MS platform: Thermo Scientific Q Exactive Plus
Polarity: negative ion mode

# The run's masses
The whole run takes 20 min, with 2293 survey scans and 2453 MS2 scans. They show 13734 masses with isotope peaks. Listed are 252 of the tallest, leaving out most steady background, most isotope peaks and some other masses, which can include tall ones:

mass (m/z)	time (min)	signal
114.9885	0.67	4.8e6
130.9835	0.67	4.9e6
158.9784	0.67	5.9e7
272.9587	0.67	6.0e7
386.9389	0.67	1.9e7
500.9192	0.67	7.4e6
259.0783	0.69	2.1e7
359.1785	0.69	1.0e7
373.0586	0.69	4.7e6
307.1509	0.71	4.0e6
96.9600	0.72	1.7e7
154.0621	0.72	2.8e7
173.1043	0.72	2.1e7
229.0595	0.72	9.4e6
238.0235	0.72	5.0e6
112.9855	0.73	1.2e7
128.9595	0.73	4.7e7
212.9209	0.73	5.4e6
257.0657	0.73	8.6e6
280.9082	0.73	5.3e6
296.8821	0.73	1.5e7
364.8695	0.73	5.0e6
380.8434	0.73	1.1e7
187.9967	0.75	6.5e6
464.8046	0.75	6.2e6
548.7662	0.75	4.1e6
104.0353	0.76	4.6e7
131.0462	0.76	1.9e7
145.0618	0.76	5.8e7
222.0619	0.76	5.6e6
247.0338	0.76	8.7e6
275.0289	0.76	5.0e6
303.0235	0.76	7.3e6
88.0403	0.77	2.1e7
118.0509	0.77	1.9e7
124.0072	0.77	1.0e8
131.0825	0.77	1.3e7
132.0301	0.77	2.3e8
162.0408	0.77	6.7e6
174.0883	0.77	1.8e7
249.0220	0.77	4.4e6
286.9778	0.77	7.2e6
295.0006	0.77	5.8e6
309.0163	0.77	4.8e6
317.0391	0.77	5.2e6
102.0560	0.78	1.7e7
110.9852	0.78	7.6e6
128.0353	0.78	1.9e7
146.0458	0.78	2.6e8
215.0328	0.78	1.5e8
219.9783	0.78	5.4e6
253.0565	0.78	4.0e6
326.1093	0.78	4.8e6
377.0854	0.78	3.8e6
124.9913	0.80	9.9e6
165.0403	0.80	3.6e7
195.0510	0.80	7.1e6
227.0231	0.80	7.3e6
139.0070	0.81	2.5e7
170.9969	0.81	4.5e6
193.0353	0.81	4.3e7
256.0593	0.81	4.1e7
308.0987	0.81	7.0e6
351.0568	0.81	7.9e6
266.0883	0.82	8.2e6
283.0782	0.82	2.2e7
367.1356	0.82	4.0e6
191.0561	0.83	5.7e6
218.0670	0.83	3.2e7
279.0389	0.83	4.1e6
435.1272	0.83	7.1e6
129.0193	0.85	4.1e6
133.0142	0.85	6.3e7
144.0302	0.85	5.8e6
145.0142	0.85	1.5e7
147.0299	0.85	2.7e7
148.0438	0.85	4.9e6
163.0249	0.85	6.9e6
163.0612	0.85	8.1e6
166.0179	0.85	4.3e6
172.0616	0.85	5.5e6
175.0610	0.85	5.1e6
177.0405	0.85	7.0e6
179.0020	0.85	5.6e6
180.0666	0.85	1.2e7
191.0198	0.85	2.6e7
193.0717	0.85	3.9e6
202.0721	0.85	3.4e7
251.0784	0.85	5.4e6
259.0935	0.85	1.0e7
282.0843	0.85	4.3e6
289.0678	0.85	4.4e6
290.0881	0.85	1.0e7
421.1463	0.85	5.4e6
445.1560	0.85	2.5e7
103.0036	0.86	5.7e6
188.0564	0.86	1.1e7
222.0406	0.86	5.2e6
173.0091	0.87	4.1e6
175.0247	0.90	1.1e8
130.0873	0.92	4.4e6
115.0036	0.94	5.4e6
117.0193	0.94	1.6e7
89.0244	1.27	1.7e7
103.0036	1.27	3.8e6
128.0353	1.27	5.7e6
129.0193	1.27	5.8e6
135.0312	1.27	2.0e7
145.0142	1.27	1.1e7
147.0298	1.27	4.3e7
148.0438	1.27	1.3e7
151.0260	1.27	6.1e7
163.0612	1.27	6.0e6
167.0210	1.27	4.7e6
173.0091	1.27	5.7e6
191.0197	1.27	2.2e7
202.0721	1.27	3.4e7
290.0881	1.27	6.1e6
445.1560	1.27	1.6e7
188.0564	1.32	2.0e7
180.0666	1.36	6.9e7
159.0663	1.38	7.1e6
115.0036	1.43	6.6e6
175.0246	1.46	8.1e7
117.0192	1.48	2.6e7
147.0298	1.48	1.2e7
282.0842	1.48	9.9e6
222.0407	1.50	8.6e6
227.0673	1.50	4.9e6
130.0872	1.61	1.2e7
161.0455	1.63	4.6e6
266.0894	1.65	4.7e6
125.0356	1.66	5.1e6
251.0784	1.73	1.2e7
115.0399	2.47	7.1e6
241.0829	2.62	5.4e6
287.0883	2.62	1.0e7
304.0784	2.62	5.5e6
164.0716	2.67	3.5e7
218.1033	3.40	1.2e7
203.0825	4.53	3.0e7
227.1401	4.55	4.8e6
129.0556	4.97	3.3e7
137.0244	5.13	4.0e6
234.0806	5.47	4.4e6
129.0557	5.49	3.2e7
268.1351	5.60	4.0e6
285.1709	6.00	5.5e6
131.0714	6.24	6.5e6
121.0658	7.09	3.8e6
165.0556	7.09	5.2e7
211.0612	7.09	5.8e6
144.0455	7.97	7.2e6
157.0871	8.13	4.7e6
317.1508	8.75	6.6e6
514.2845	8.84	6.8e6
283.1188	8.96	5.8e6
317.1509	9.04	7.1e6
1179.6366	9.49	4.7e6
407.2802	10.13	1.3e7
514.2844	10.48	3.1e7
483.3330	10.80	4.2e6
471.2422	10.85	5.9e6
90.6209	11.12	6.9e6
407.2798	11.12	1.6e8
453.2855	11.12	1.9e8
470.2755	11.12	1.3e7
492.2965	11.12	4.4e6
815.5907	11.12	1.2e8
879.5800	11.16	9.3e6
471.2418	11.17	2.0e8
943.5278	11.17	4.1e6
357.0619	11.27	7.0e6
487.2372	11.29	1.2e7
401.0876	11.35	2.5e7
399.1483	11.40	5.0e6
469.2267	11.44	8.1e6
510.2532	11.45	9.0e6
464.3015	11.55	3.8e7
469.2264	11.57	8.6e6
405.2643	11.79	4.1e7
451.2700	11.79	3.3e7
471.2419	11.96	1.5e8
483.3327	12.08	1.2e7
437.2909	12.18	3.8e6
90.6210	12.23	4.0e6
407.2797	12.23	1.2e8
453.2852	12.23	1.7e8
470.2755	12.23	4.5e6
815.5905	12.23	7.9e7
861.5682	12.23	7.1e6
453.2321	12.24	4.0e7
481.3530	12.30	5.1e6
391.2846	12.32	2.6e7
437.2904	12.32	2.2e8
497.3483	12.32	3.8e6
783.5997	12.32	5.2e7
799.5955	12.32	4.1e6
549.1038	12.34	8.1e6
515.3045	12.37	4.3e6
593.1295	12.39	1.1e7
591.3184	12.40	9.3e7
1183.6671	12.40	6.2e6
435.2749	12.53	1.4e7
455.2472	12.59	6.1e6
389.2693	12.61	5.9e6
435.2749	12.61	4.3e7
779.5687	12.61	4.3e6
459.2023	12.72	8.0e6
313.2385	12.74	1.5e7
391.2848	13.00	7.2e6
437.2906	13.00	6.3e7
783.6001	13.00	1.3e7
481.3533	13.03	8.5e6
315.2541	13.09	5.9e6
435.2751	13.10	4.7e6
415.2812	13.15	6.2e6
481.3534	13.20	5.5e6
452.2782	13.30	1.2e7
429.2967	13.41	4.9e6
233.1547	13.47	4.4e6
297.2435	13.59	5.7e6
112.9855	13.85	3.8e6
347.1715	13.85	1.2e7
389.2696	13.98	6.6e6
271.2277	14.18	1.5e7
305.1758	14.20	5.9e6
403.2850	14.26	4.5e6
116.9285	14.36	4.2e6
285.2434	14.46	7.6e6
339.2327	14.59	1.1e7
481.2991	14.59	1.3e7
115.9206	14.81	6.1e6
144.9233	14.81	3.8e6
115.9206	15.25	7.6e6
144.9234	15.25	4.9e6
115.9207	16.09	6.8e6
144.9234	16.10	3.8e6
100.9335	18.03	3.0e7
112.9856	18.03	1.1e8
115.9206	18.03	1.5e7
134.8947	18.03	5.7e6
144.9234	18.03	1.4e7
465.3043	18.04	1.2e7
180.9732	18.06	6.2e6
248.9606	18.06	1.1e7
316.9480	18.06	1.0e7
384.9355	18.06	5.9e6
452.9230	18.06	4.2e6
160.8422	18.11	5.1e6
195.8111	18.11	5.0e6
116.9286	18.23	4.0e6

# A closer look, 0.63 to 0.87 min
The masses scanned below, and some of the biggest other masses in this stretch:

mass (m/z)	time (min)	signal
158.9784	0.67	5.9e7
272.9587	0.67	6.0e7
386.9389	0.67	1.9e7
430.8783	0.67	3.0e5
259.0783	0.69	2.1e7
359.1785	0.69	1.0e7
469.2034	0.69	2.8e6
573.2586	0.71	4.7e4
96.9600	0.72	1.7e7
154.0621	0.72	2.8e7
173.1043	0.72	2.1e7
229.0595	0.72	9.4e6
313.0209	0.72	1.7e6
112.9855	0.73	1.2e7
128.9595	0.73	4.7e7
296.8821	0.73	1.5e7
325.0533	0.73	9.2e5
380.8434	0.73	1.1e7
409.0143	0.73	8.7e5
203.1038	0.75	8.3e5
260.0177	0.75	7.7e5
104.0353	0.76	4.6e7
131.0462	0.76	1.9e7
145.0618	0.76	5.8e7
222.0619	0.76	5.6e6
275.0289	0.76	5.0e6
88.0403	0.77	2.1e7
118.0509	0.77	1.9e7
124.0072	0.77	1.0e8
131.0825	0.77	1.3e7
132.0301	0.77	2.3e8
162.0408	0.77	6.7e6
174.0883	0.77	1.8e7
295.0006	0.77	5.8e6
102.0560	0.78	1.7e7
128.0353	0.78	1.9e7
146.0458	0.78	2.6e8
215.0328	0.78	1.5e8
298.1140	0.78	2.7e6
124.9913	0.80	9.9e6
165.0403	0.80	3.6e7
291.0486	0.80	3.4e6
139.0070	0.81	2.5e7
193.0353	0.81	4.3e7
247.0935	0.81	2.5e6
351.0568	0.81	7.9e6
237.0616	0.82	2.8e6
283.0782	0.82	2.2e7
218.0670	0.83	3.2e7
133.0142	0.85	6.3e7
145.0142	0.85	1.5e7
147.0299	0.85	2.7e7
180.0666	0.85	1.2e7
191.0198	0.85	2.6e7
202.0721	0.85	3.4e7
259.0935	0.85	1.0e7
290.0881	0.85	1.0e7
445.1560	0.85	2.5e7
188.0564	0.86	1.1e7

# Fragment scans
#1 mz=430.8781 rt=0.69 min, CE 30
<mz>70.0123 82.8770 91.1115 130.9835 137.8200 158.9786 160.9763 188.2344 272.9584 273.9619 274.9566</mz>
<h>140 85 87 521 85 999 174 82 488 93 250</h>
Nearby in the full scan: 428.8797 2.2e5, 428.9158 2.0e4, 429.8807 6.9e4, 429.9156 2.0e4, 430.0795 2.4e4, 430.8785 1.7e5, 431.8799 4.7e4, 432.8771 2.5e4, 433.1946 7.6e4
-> Reads as inorganic or metal-containing ion.

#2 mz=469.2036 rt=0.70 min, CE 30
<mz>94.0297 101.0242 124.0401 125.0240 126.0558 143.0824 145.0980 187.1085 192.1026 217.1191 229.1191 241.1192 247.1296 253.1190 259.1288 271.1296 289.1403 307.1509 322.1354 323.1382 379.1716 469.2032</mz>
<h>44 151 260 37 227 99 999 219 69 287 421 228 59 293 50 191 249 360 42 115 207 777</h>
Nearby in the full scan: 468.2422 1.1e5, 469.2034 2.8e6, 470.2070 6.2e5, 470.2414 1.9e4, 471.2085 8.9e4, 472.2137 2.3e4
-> C18H33N2O12-; most likely C18H34N2O12 as [M-H]-. No structure assigned.
Possible structures for C18H34N2O12 [M-H]- (probability):
- NC(CCCCNCC(=O)C(O)C(OC1OC(CO)C(O)C(O)C1O)C(O)CO)C(=O)O (0.13)
- NC(CCCCNCC1(O)OCC(O)C(OC2OC(CO)C(O)C(O)C2O)C1O)C(=O)O (0.07)
- O=C(O)C(CCCCNCC(=O)C(O)C(O)C(O)CO)NCC(=O)C(O)C(O)C(O)CO (0.06)
- other (0.74)
Annotated peaks:
- m/z 469.2032 precursor
- m/z 379.1716 C15H27N2O9- (loss of C3H6O3)
- m/z 307.1509 C12H23N2O7-
- m/z 289.1403 C12H21N2O6-
- m/z 271.1296 C12H19N2O5-
- m/z 259.1288 C11H19N2O5-
- m/z 253.1190 C12H17N2O4-
- m/z 247.1296 C10H19N2O5-
- m/z 241.1192 C11H17N2O4-
- m/z 229.1191 C10H17N2O4-
- m/z 217.1191 C9H17N2O4-
- m/z 192.1026 C11H14NO2-
- m/z 187.1085 C8H15N2O3-
- m/z 145.0980 C6H13N2O2-
- m/z 143.0824 C6H11N2O2-
- m/z 126.0558 C6H8NO2-
- m/z 124.0401 C6H6NO2-
- m/z 101.0242 C4H5O3-
- m/z 94.0297 C5H4NO-

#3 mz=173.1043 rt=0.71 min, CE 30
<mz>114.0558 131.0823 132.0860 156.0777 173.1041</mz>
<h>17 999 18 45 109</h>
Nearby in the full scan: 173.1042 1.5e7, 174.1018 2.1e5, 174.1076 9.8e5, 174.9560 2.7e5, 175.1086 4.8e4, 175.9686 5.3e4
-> Arginine, NC(N)=NCCCC(N)C(=O)O; C6H14N4O2, [M-H]-. No standard was run. Likely class: Carboxylic acids and derivatives.
Possible structures for C6H14N4O2 [M-H]- (probability):
- Arginine, NC(N)=NCCCC(N)C(=O)O (0.92)
- other (0.08)
Annotated peaks:
- m/z 173.1041 precursor
- m/z 156.0777 C6H10N3O2- (loss of NH3)
- m/z 131.0823 C5H11N2O2- (loss of CH2N2)

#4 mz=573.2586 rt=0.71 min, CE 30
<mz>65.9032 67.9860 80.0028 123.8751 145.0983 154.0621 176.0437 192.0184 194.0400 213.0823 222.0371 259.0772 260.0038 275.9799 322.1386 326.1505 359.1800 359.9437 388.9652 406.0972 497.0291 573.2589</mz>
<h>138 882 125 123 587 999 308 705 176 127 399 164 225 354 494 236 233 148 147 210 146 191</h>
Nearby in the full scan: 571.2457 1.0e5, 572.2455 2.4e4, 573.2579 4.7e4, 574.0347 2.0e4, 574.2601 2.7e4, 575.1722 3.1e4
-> Formula: undetermined. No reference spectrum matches.

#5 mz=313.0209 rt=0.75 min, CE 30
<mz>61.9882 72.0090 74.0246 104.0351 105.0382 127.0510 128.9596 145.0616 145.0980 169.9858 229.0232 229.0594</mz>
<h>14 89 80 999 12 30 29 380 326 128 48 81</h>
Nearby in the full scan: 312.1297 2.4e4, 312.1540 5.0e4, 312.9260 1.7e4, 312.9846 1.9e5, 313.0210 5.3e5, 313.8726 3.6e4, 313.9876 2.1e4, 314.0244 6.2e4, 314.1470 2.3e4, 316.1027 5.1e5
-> Formula: undetermined. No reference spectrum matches.

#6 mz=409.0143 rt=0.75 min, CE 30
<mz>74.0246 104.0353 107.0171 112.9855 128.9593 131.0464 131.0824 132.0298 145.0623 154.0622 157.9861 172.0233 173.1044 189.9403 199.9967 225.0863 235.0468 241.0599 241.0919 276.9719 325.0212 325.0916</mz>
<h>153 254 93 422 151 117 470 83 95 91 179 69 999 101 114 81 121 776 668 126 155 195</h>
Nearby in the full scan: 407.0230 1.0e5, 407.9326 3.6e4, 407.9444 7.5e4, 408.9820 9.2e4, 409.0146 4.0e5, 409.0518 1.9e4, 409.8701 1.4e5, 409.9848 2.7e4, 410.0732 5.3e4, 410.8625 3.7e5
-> Neutral losses: C5H8O4 to 276.9719. Candidate ion formulas, none certain: C11H15N4O7P2S-, score 0.19. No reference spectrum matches.

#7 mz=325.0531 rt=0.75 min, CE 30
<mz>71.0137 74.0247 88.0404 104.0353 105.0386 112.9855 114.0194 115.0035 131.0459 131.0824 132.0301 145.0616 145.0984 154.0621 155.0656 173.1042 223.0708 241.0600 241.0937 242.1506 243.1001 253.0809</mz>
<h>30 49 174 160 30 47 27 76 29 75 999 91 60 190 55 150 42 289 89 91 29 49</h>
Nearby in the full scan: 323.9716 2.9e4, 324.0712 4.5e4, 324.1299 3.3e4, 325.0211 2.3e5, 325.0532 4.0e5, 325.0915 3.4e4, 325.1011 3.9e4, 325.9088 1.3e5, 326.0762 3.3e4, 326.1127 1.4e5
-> Formula: undetermined. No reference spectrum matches.

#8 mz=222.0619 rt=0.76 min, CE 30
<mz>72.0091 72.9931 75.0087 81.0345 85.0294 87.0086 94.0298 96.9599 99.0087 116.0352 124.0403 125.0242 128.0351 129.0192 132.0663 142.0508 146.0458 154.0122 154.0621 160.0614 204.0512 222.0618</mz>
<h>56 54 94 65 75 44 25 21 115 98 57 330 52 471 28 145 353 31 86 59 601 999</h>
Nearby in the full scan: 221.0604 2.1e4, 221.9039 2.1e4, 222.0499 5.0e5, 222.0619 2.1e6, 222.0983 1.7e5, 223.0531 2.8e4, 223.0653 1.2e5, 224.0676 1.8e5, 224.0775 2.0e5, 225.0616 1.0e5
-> C7H12NO7-; most likely C7H13NO7 as [M-H]-. No structure assigned.
Possible structures for C7H13NO7 [M-H]- (probability):
- NC(CC(O)C(O)C(O)C(=O)O)C(=O)O (in silico) (0.19)
- NC(C(=O)O)C(O)CC(O)C(O)C(=O)O (in silico) (0.03)
- other (0.78)
Annotated peaks:
- m/z 222.0618 precursor
- m/z 204.0512 C7H10NO6- (loss of H2O)
- m/z 160.0614 C6H10NO4- (loss of CH2O3)
- m/z 146.0458 C5H8NO4- (loss of C2H4O3)
- m/z 142.0508 C6H8NO3- (loss of CH4O4)
- m/z 132.0663 C5H10NO3- (loss of C2H2O4)
- m/z 129.0192 C5H5O4- (loss of C2H7NO3)
- m/z 128.0351 C5H6NO3- (loss of C2H6O4)
- m/z 125.0242 C6H5O3-
- m/z 124.0403 C6H6NO2-
- m/z 116.0352 C4H6NO3-
- m/z 99.0087 C4H3O3-
- m/z 94.0298 C5H4NO-
- m/z 87.0086 C3H3O3-
- m/z 85.0294 C4H5O2-
- m/z 81.0345 C5H5O-
- m/z 75.0087 C2H3O3-
- m/z 72.9931 C2HO3-
- m/z 72.0091 C2H2NO2-

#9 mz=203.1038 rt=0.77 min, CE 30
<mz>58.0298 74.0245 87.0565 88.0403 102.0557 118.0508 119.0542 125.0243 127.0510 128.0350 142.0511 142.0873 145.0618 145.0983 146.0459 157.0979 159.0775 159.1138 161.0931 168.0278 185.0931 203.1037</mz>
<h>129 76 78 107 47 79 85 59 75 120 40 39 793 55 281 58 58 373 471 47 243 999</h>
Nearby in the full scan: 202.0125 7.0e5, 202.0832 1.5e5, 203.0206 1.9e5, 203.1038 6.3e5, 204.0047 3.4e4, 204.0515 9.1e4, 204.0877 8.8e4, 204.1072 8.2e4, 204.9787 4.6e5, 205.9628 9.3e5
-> Ion formula C8H15N2O4-; adduct and structure open. Likely class: Carboxylic acids and derivatives.
Annotated peaks:
- m/z 203.1037 precursor
- m/z 185.0931 C8H13N2O3- (loss of H2O)
- m/z 161.0931 C6H13N2O3- (loss of C2H2O)
- m/z 159.1138 C7H15N2O2- (loss of CO2)
- m/z 159.0775 C6H11N2O3- (loss of C2H4O)
- m/z 157.0979 C7H13N2O2- (loss of CH2O2)
- m/z 146.0459 C5H8NO4- (loss of C3H7N)
- m/z 145.0983 C6H13N2O2- (loss of C2H2O2)
- m/z 145.0618 C5H9N2O3- (loss of C3H6O)
- m/z 142.0873 C7H12NO2- (loss of CH3NO2)
- m/z 142.0511 C6H8NO3- (loss of C2H7NO)
- m/z 128.0350 C5H6NO3- (loss of C3H9NO)
- m/z 127.0510 C5H7N2O2- (loss of C3H8O2)
- m/z 125.0243 C6H5O3-
- m/z 118.0508 C4H8NO3- (loss of C4H7NO)
- m/z 102.0557 C4H8NO2-
- m/z 88.0403 C3H6NO2-
- m/z 87.0565 C3H7N2O-
- m/z 74.0245 C2H4NO2-
- m/z 58.0298 C2H4NO-

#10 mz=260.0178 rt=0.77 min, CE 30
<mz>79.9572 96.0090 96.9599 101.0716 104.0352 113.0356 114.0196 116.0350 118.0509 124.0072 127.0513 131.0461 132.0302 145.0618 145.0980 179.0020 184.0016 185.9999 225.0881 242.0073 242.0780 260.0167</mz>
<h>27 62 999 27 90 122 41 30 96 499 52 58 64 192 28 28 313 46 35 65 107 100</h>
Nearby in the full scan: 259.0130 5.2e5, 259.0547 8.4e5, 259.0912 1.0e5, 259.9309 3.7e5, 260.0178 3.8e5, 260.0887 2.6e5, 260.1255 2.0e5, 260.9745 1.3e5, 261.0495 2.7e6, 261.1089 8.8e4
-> Formula: undetermined. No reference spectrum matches. The spectrum may be mixed.

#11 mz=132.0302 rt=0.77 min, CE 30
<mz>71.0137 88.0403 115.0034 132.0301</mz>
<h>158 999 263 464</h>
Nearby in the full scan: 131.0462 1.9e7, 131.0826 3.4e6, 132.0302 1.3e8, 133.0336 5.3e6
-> Aspartic acid, NC(CC(=O)O)C(=O)O; C4H7NO4, [M-H]-. No standard was run. Likely class: Carboxylic acids and derivatives.
Possible structures for C4H7NO4 [M-H]- (probability):
- Aspartic acid, NC(CC(=O)O)C(=O)O (0.97)
- other (0.03)
Annotated peaks:
- m/z 132.0301 precursor
- m/z 115.0034 C4H3O4- (loss of NH3)
- m/z 88.0403 C3H6NO2- (loss of CO2)
- m/z 71.0137 C3H3O2- (loss of CH3NO2)

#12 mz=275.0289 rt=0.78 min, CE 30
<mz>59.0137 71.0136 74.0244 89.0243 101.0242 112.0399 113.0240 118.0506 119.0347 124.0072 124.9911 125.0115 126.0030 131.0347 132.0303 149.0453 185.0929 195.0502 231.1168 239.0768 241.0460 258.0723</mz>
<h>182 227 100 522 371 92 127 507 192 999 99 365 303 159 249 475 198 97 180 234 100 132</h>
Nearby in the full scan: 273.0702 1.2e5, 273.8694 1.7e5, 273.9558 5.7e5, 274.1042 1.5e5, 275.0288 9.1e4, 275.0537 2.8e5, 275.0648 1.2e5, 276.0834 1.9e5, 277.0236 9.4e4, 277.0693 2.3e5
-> Formula: undetermined. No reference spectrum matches. The spectrum may be mixed.

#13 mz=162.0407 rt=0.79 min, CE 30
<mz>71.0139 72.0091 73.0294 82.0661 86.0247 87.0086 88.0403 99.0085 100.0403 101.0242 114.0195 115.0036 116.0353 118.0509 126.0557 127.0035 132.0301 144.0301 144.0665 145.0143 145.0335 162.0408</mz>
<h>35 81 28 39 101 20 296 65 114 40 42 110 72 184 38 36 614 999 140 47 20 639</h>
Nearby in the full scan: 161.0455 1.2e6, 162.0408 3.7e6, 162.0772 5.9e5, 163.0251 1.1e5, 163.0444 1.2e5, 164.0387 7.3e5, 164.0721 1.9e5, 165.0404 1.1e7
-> Ion formula C5H8NO5-; adduct and structure open.
Annotated peaks:
- m/z 162.0408 precursor
- m/z 145.0143 C5H5O5- (loss of NH3)
- m/z 144.0301 C5H6NO4- (loss of H2O)
- m/z 132.0301 C4H6NO4- (loss of CH2O)
- m/z 118.0509 C4H8NO3- (loss of CO2)
- m/z 116.0353 C4H6NO3- (loss of CH2O2)
- m/z 115.0036 C4H3O4- (loss of CH5NO)
- m/z 114.0195 C4H4NO3- (loss of CH4O2)
- m/z 101.0242 C4H5O3- (loss of CH3NO2)
- m/z 100.0403 C4H6NO2- (loss of CH2O3)
- m/z 99.0085 C4H3O3- (loss of CH5NO2)
- m/z 88.0403 C3H6NO2- (loss of C2H2O3)
- m/z 86.0247 C3H4NO2- (loss of C2H4O3)
- m/z 72.0091 C2H2NO2- (loss of C3H6O3)

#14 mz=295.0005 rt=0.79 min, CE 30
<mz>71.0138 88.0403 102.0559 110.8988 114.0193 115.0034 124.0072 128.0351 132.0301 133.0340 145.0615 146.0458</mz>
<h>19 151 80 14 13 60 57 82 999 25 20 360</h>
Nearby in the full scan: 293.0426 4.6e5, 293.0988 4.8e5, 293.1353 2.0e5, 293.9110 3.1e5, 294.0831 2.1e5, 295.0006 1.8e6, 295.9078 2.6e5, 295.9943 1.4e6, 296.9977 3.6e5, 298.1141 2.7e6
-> Candidate ion formulas, none certain: C6H9N4O6P2-, score 0.87. The first would be C6H10N4O6P2 as [M-H]-. Under C6H9N4O6P2-: fragments: 128.0351 C5H6NO3-, 102.0559 C4H8NO2-, 88.0403 C3H6NO2-. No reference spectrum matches.

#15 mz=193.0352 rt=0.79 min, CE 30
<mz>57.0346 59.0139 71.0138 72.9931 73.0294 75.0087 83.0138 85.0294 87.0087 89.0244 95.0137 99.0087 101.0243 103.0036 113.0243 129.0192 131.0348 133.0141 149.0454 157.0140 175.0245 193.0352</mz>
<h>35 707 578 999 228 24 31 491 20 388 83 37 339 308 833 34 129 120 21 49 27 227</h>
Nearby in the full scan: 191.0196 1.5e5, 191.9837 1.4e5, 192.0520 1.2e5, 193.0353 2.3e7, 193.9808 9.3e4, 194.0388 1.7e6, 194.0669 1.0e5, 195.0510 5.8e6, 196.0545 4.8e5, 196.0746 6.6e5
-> Ion formula C6H9O7-; adduct and structure open. Likely class: Organooxygen compounds.
Annotated peaks:
- m/z 193.0352 precursor
- m/z 157.0140 C6H5O5- (loss of 2 H2O)
- m/z 133.0141 C4H5O5- (loss of C2H4O2)
- m/z 131.0348 C5H7O4- (loss of CH2O3)
- m/z 113.0243 C5H5O3- (loss of CH4O4)
- m/z 103.0036 C3H3O4- (loss of C3H6O3)
- m/z 101.0243 C4H5O3- (loss of C2H4O4)
- m/z 95.0137 C5H3O2-
- m/z 89.0244 C3H5O3-
- m/z 85.0294 C4H5O2-
- m/z 73.0294 C3H5O2-
- m/z 72.9931 C2HO3-
- m/z 71.0138 C3H3O2-
- m/z 59.0139 C2H3O2-

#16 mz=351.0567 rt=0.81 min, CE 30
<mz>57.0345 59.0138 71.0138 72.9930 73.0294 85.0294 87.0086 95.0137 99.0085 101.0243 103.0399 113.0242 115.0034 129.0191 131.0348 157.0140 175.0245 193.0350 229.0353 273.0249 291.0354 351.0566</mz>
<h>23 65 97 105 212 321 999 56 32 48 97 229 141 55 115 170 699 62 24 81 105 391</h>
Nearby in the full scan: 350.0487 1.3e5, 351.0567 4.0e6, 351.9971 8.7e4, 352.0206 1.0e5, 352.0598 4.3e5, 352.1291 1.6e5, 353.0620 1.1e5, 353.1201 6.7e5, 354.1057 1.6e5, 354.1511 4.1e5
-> Ion formula C12H15O12-; adduct and structure open.
Annotated peaks:
- m/z 351.0566 precursor
- m/z 291.0354 C10H11O10- (loss of C2H4O2)
- m/z 273.0249 C10H9O9- (loss of C2H6O3)
- m/z 193.0350 C6H9O7-
- m/z 175.0245 C6H7O6-
- m/z 157.0140 C6H5O5-
- m/z 131.0348 C5H7O4-
- m/z 129.0191 C5H5O4-
- m/z 115.0034 C4H3O4-
- m/z 113.0242 C5H5O3-
- m/z 103.0399 C4H7O3-
- m/z 101.0243 C4H5O3-
- m/z 95.0137 C5H3O2-
- m/z 87.0086 C3H3O3-
- m/z 85.0294 C4H5O2-
- m/z 73.0294 C3H5O2-
- m/z 72.9930 C2HO3-
- m/z 71.0138 C3H3O2-
- m/z 59.0138 C2H3O2-

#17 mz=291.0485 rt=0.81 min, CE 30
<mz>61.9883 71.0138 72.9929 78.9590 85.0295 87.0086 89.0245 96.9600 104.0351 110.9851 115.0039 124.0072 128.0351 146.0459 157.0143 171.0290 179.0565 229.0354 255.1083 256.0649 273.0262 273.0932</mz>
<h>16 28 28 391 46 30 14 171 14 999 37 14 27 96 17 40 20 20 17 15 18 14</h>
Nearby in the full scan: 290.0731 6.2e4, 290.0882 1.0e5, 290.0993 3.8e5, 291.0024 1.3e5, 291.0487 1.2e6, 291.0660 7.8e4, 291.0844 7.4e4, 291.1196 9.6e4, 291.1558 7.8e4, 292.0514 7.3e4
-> Ion formula C7H16O10P-; adduct and structure open.
Annotated peaks:
- m/z 110.9851 CH4O4P-
- m/z 85.0295 C4H5O2-
- m/z 78.9590 O3P-

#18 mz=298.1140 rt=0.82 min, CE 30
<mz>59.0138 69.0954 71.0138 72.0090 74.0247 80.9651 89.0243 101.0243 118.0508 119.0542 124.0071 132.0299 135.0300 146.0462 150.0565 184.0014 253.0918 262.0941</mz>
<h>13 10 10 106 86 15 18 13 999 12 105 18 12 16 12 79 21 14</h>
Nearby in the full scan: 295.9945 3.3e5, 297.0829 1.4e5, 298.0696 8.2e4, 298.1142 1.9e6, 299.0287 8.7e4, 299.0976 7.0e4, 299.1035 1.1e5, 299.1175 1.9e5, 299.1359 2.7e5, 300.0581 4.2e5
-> Ion formula C10H20NO9-; adduct and structure open.
Annotated peaks:
- m/z 118.0508 C4H8NO3-
- m/z 74.0247 C2H4NO2-
- m/z 72.0090 C2H2NO2-

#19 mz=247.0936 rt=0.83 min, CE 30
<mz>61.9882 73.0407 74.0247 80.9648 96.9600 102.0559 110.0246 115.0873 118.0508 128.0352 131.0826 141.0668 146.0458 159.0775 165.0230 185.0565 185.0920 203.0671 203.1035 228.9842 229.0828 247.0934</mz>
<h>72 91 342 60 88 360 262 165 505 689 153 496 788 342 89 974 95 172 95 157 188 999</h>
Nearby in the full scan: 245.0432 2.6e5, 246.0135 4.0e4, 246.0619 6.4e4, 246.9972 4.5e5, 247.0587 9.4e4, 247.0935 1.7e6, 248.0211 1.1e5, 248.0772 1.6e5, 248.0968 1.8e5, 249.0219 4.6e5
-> C9H15N2O6-; most likely C9H16N2O6 as [M-H]-. No structure assigned. Likely class: Carboxylic acids and derivatives.
Possible structures for C9H16N2O6 [M-H]- (probability):
- Thr-Glu, CC(O)C(N)C(=O)NC(CCC(=O)O)C(=O)O (0.18)
- Glu-Thr, CC(O)C(NC(=O)C(N)CCC(=O)O)C(=O)O (0.12)
- other (0.70)
Annotated peaks:
- m/z 247.0934 precursor
- m/z 229.0828 C9H13N2O5- (loss of H2O)
- m/z 203.1035 C8H15N2O4- (loss of CO2)
- m/z 203.0671 C7H11N2O5- (loss of C2H4O)
- m/z 185.0920 C8H13N2O3- (loss of CH2O3)
- m/z 185.0565 C7H9N2O4- (loss of C2H6O2)
- m/z 159.0775 C6H11N2O3- (loss of C3H4O3)
- m/z 146.0458 C5H8NO4-
- m/z 141.0668 C6H9N2O2-
- m/z 131.0826 C5H11N2O2-
- m/z 128.0352 C5H6NO3-
- m/z 118.0508 C4H8NO3-
- m/z 115.0873 C5H11N2O-
- m/z 110.0246 C5H4NO2-
- m/z 102.0559 C4H8NO2-
- m/z 74.0247 C2H4NO2-
- m/z 73.0407 C2H5N2O-

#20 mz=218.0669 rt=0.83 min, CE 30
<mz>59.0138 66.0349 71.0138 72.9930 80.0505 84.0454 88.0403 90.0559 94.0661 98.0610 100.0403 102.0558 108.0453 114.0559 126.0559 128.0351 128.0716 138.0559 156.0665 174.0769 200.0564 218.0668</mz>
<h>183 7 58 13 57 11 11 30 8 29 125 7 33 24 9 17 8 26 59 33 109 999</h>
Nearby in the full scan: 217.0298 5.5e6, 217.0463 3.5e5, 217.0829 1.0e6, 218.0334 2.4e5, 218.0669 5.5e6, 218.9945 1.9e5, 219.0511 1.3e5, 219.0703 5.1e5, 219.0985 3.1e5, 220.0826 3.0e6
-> C8H12NO6-; most likely C8H13NO6 as [M-H]-. No structure assigned.
Annotated peaks:
- m/z 218.0668 precursor
- m/z 200.0564 C8H10NO5- (loss of H2O)
- m/z 174.0769 C7H12NO4- (loss of CO2)
- m/z 156.0665 C7H10NO3- (loss of CH2O3)
- m/z 138.0559 C7H8NO2- (loss of CH4O4)
- m/z 128.0716 C6H10NO2- (loss of C2H2O4)
- m/z 128.0351 C5H6NO3- (loss of C3H6O3)
- m/z 126.0559 C6H8NO2- (loss of C2H4O4)
- m/z 114.0559 C5H8NO2-
- m/z 108.0453 C6H6NO-
- m/z 102.0558 C4H8NO2-
- m/z 100.0403 C4H6NO2-
- m/z 98.0610 C5H8NO-
- m/z 94.0661 C6H8N-
- m/z 90.0559 C3H8NO2-
- m/z 88.0403 C3H6NO2-
- m/z 84.0454 C4H6NO-
- m/z 80.0505 C5H6N-
- m/z 72.9930 C2HO3-
- m/z 71.0138 C3H3O2-
- m/z 59.0138 C2H3O2-

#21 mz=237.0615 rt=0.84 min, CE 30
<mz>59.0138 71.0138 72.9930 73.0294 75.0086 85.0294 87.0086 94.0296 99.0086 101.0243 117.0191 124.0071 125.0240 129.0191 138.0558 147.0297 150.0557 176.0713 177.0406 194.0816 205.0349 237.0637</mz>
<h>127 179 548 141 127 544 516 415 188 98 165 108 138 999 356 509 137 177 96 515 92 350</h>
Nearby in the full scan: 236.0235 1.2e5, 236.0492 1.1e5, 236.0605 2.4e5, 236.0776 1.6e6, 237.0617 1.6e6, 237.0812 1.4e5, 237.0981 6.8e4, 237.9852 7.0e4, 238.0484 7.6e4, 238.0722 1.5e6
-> Ion formula C8H13O8-; adduct and structure open.
Annotated peaks:
- m/z 237.0637 precursor
- m/z 205.0349 C7H9O7- (loss of CH4O)
- m/z 177.0406 C6H9O6- (loss of C2H4O2)
- m/z 147.0297 C5H7O5- (loss of C3H6O3)
- m/z 129.0191 C5H5O4-
- m/z 125.0240 C6H5O3-
- m/z 117.0191 C4H5O4-
- m/z 101.0243 C4H5O3-
- m/z 99.0086 C4H3O3-
- m/z 87.0086 C3H3O3-
- m/z 85.0294 C4H5O2-
- m/z 75.0086 C2H3O3-
- m/z 73.0294 C3H5O2-
- m/z 72.9930 C2HO3-
- m/z 71.0138 C3H3O2-
- m/z 59.0138 C2H3O2-

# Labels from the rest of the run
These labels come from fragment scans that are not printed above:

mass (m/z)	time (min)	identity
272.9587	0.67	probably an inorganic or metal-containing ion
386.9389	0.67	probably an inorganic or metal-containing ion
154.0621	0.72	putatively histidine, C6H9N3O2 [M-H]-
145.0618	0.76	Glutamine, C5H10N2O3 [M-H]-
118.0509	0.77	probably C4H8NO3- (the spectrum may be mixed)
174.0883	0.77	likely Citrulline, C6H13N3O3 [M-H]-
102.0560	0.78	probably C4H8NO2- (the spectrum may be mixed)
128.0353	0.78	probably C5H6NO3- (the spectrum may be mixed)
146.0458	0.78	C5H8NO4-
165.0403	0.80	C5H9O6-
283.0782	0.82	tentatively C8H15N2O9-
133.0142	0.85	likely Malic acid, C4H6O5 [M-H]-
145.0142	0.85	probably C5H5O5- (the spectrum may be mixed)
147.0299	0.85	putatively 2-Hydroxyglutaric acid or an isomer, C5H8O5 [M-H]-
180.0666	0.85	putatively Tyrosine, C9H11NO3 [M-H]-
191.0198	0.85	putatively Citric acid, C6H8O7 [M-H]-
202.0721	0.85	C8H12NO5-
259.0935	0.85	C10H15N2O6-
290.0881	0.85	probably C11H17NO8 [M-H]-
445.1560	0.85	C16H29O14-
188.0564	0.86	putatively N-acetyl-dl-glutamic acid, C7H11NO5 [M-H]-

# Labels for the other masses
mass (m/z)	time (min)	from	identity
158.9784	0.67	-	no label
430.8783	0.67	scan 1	probably an inorganic or metal-containing ion
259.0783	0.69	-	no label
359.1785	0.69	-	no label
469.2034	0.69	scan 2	probably C18H34N2O12 [M-H]-
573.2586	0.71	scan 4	no label
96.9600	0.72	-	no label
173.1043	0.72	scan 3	Arginine, C6H14N4O2 [M-H]-
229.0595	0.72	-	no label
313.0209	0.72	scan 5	no label
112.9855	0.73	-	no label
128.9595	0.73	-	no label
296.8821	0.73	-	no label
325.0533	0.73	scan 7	no label
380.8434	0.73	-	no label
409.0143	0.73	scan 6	no label
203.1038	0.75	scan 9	C8H15N2O4-
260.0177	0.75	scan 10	no label
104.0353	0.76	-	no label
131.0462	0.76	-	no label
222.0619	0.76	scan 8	probably C7H13NO7 [M-H]-
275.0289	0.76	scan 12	no label
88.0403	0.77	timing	probably an in-source fragment of the molecule that gives 132.0301 (Aspartic acid)
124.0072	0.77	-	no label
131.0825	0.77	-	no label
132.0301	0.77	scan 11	Aspartic acid, C4H7NO4 [M-H]-
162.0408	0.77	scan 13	C5H8NO5-
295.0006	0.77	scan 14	no label
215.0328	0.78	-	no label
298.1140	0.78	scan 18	C10H20NO9-
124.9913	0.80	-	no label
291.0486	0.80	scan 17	C7H16O10P-
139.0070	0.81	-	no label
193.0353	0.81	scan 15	C6H9O7-
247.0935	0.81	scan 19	probably C9H16N2O6 [M-H]-
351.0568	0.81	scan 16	C12H15O12-
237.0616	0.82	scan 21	C8H13O8-
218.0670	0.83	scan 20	probably C8H13NO6 [M-H]-

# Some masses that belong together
- At 0.77 min, 2 masses probably come from one molecule, Aspartic acid (C4H7NO4): 132.0301 [M-H]- and 88.0403 fragment.